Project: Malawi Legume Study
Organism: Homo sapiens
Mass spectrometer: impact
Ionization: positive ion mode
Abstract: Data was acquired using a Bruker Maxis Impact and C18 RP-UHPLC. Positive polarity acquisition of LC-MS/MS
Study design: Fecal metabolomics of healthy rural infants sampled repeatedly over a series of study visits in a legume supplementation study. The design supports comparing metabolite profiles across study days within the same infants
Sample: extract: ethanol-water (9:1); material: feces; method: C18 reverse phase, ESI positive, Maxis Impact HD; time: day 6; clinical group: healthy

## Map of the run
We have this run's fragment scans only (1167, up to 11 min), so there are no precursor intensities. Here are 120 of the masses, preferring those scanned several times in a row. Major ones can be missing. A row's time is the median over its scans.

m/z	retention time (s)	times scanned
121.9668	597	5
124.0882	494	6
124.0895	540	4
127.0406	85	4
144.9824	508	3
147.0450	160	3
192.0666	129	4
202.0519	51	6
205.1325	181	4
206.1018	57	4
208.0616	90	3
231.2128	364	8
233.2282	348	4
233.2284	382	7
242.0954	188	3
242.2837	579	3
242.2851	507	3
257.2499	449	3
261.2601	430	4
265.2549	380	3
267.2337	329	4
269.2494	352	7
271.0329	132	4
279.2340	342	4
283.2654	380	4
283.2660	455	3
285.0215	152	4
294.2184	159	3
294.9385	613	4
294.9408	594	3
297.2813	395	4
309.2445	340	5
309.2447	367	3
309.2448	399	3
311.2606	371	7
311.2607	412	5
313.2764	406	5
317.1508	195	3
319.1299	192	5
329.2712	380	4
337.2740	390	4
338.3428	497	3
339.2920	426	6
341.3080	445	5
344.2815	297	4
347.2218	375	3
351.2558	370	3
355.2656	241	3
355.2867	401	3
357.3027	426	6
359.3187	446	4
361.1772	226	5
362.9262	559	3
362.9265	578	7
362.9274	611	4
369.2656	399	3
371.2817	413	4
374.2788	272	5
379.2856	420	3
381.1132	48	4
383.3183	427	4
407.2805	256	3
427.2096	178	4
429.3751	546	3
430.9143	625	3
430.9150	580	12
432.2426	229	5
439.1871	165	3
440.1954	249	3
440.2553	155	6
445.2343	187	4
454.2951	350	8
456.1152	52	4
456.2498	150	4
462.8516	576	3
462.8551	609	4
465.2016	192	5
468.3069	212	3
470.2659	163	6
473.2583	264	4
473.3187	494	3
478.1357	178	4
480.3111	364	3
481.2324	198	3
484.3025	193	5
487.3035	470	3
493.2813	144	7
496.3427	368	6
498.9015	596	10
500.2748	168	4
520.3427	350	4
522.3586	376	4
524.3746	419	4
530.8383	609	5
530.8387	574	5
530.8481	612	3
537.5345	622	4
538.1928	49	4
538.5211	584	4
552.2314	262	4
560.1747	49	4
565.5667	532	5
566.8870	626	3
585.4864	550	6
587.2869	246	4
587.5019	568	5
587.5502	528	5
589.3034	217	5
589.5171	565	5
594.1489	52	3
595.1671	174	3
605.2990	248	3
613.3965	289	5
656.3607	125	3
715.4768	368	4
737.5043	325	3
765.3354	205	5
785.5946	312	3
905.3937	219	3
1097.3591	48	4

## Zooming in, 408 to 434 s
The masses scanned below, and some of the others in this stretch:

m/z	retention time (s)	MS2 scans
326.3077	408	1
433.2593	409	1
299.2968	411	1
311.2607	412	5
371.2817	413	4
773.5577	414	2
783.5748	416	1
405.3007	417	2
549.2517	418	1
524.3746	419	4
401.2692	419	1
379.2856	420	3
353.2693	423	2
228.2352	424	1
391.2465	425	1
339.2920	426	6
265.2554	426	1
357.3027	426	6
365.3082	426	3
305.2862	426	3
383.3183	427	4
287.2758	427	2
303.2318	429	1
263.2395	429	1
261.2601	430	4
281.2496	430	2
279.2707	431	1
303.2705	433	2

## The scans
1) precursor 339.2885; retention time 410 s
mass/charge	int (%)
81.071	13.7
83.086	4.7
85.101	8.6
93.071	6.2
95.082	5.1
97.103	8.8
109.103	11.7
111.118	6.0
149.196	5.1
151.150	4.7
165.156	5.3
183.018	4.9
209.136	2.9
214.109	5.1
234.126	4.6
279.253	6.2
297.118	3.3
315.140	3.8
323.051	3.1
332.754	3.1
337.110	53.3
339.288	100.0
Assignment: Small ions: 111.118 C8H15+, 109.103 C8H13+, 93.071 C7H9+, 85.101 C6H13+, 81.071 C6H9+.

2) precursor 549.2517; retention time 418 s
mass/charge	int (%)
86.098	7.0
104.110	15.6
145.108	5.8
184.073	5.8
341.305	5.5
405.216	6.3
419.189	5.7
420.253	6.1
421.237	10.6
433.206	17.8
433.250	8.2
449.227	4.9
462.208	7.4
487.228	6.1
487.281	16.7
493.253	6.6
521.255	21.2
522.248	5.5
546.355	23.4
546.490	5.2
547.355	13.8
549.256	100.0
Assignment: Small ions: 145.108 C5H13N4O+, 86.098 C5H12N+.

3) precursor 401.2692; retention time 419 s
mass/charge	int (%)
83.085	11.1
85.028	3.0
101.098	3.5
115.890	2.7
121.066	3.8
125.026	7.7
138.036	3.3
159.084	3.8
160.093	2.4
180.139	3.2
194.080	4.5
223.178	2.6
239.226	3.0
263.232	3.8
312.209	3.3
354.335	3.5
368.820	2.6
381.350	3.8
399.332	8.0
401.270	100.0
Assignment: Ion formula probably C23H38NaO4+. Another ion of the same compound would help confirm this.

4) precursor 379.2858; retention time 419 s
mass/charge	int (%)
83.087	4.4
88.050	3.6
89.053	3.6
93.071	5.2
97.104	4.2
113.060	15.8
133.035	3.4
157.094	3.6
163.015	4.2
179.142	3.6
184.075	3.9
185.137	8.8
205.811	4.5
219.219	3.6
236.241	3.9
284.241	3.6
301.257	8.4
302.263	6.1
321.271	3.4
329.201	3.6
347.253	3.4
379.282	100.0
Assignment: Ion formula probably C21H40NaO4+. Another ion of the same compound would help confirm this.

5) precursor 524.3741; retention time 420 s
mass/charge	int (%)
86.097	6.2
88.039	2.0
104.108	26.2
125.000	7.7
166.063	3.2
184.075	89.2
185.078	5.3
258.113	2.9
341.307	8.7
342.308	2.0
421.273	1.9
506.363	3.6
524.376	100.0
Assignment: LPC 18:0, C26H54NO7P, [M+H]+; lysophosphatidylcholine by its class-specific fragments. The spectrum gives chain length, not branching or attachment site.

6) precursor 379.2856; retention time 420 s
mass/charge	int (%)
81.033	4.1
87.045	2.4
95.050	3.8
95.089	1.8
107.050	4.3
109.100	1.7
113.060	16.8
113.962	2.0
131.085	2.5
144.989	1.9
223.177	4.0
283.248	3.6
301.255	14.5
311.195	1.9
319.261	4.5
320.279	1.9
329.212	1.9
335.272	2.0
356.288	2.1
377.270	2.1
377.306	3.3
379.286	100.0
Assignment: C21H40NaO4+; most likely C21H40O4 as [M+Na]+. No structure assigned. Another ion of the same compound would help confirm this.

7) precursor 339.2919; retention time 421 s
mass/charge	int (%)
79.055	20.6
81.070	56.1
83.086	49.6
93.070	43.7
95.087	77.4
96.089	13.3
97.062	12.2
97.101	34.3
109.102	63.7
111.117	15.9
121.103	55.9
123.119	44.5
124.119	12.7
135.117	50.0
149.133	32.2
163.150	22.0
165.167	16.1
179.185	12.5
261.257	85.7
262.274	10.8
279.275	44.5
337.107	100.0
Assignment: Ion formula C21H39O3+; adduct and structure open.

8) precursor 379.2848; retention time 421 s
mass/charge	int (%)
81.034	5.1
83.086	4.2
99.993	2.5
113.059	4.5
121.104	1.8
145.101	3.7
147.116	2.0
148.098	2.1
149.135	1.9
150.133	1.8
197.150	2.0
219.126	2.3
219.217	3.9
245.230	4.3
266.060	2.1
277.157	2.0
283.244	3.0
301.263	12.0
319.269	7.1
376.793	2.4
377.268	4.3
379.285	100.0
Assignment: Ion formula C21H40NaO4+; adduct and structure open. Another ion of the same compound would help confirm this.

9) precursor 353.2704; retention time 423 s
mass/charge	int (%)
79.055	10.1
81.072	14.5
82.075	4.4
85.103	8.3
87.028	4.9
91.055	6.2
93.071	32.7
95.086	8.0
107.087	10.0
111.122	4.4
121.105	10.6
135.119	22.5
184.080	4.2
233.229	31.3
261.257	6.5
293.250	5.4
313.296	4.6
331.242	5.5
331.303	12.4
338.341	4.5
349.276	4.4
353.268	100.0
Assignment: Losses from the precursor: C2H4O2 to 293.250. Ion formula probably C21H37O4+.

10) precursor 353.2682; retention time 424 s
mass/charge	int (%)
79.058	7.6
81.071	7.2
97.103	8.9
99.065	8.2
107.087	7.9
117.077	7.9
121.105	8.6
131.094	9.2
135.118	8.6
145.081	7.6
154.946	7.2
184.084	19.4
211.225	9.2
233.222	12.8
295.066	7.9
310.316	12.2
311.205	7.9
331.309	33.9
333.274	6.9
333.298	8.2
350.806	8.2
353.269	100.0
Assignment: Ion formula probably C21H37O4+. This scan alone may not settle the call.

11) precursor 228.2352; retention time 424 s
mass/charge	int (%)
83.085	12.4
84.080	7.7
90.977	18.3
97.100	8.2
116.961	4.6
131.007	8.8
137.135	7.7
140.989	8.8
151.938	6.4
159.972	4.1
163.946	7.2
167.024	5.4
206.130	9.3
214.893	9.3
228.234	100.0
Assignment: Ion formula probably C14H30NO+. This scan alone may not settle the call.

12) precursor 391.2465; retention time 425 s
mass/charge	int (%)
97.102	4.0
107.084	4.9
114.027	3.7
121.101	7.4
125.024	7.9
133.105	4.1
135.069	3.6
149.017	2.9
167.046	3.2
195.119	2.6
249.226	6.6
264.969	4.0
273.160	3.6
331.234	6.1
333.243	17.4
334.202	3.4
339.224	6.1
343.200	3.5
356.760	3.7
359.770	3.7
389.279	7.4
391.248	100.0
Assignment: Fragments: 125.024 C6H5O3+, 121.101 C9H13+. [M+Na]+ of C21H36O5; best candidate, uncertain: Beta-Cortol, CC12CCC(O)CC1CCC1C2C(O)CC2(C)C1CCC2(O)C(O)CO.

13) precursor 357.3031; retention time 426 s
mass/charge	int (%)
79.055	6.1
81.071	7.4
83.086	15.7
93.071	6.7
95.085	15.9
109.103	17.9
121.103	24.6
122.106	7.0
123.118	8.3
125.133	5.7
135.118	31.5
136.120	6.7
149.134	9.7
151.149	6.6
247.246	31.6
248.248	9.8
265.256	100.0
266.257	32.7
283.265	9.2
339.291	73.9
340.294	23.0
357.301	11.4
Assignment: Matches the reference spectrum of MG 18:1: C21H40O4, ion [M+H]+. Belongs to monoacylglycerol.

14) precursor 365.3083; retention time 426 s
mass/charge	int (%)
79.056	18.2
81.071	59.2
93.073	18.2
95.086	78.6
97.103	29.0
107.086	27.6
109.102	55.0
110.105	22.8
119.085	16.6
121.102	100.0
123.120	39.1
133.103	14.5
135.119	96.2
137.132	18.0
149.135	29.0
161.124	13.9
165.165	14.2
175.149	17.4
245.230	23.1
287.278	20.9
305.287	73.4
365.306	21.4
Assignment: Ion formula C23H41O3+; adduct and structure open.

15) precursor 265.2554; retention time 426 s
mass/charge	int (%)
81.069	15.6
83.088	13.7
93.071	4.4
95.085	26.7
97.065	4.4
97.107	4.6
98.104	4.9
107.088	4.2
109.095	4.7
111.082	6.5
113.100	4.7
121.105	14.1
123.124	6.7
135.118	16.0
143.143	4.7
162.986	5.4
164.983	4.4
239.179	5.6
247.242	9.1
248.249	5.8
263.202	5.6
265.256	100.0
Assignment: Assigned product ions: 247.242 C18H31+, 135.118 C10H15+, 95.085 C7H11+. Ion formula C18H33O+; adduct and structure open.

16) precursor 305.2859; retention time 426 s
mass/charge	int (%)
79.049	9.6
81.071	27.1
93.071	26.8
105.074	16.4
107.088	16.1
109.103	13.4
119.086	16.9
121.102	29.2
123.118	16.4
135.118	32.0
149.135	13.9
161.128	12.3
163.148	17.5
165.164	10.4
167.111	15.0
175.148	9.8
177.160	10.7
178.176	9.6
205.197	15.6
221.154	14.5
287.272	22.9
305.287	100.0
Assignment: Fragment formulas: 163.148 C12H19+, 135.118 C10H15+, 121.102 C9H13+, 119.086 C9H11+, 93.071 C7H9+, 81.071 C6H9+. Ion formula C21H37O+; adduct and structure open.

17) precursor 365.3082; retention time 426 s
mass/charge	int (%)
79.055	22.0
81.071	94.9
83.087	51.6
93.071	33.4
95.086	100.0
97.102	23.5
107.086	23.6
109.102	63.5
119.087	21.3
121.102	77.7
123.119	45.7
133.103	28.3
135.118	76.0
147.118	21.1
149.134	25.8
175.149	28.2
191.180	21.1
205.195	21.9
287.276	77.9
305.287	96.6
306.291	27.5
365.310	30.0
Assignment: Ion formula C23H41O3+; adduct and structure open.

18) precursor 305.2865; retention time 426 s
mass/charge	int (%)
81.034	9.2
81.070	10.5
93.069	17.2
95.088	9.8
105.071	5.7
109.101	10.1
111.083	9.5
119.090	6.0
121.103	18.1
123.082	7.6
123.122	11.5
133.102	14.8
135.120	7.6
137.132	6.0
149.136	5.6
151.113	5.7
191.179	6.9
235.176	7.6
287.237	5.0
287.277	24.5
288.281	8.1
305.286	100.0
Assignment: Losses from the precursor: H2O to 287.277. Ion formula probably C21H37O+.

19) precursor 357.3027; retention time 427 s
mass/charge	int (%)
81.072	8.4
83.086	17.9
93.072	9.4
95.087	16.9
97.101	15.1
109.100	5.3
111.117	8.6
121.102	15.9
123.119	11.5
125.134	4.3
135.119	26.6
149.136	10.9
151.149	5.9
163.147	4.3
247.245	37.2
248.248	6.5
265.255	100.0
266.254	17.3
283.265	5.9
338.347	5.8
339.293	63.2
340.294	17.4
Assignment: [M+H]+ of C21H40O4. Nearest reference: MG 18:1; the fit is partial. Belongs to monoacylglycerol.

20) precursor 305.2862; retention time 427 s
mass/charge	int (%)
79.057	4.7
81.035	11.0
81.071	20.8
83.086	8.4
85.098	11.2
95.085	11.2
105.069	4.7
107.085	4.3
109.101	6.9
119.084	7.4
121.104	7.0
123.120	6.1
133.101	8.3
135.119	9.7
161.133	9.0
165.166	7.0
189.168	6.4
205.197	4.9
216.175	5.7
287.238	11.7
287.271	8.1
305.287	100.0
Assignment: Ion formula probably C21H37O+.

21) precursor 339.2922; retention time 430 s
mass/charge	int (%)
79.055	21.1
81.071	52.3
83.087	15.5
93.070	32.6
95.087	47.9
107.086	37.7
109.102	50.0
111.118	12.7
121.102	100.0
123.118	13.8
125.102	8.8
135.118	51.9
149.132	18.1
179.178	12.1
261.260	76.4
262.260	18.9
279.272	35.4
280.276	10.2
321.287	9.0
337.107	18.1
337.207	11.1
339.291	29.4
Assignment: Elutes with scan 13, and together they fit one molecule, C21H40O4, as [M+H]+ there and [M+H-H2O]+ here. So this ion is probably C21H39O3+.

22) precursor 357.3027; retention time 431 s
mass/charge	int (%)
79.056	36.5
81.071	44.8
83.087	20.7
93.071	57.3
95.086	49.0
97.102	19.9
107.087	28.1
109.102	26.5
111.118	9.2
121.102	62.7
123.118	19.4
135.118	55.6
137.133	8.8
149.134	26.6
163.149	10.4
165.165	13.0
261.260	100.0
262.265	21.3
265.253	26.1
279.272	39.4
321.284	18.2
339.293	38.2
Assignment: Assigned product ions: 261.260 C19H33+, 135.118 C10H15+, 121.102 C9H13+, 93.071 C7H9+. C21H41O4+; most likely C21H40O4 as [M+H]+. No structure assigned.

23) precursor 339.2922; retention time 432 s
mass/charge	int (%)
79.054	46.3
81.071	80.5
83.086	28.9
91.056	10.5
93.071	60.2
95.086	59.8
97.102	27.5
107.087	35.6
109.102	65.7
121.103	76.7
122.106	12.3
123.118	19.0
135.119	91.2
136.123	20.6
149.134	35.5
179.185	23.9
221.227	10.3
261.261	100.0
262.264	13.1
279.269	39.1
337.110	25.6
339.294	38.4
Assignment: Elutes with scan 13, and together they fit one molecule, C21H40O4, as [M+H]+ there and [M+H-H2O]+ here. The ion is then C21H39O3+.

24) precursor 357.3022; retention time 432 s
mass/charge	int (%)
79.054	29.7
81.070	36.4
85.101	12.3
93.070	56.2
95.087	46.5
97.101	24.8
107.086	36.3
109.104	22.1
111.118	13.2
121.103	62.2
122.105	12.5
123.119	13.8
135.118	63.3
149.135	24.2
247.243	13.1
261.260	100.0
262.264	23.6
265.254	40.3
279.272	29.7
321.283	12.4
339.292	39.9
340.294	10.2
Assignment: Assigned ions: 265.254 C18H33O+, 261.260 C19H33+, 135.118 C10H15+, 121.103 C9H13+, 95.087 C7H11+, 93.070 C7H9+. C21H41O4+; most likely C21H40O4 as [M+H]+. No structure assigned.

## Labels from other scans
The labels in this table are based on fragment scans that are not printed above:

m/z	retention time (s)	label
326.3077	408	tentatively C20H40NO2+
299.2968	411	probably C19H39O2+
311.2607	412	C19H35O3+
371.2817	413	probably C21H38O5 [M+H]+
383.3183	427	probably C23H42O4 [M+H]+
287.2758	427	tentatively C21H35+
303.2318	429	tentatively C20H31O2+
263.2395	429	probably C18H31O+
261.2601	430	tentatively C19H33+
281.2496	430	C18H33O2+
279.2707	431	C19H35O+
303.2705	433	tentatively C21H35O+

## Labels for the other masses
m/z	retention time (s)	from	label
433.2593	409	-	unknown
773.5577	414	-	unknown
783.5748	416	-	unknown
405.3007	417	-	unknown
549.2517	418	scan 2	unknown
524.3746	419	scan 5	LPC 18:0, C26H54NO7P [M+H]+
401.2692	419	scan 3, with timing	tentatively C23H38NaO4+, though it may just be [M+2Na-H]+ of the molecule that gives 379.2856 (C21H40O4)
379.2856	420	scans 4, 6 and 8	probably C21H40O4 [M+Na]+
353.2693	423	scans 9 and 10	tentatively C21H37O4+
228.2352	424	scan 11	tentatively C14H30NO+
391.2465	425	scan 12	tentatively Beta-Cortol, C21H36O5 [M+Na]+
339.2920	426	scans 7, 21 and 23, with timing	probably [M+H-H2O]+ of the molecule that gives 357.3027 (putatively MG 18:1)
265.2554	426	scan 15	probably C18H33O+
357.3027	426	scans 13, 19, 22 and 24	putatively MG 18:1, C21H40O4 [M+H]+
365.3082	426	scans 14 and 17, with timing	probably [M+H-H2O]+ of the molecule that gives 383.3183 (C23H42O4)
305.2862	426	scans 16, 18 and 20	probably C21H37O+

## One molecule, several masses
- At 426 s, 2 masses probably come from one molecule, putatively MG 18:1 (C21H40O4): 357.3027 [M+H]+ and 339.2920 [M+H-H2O]+.
- At 427 s, 2 masses probably come from one molecule, C23H42O4: 383.3183 [M+H]+ and 365.3082 [M+H-H2O]+.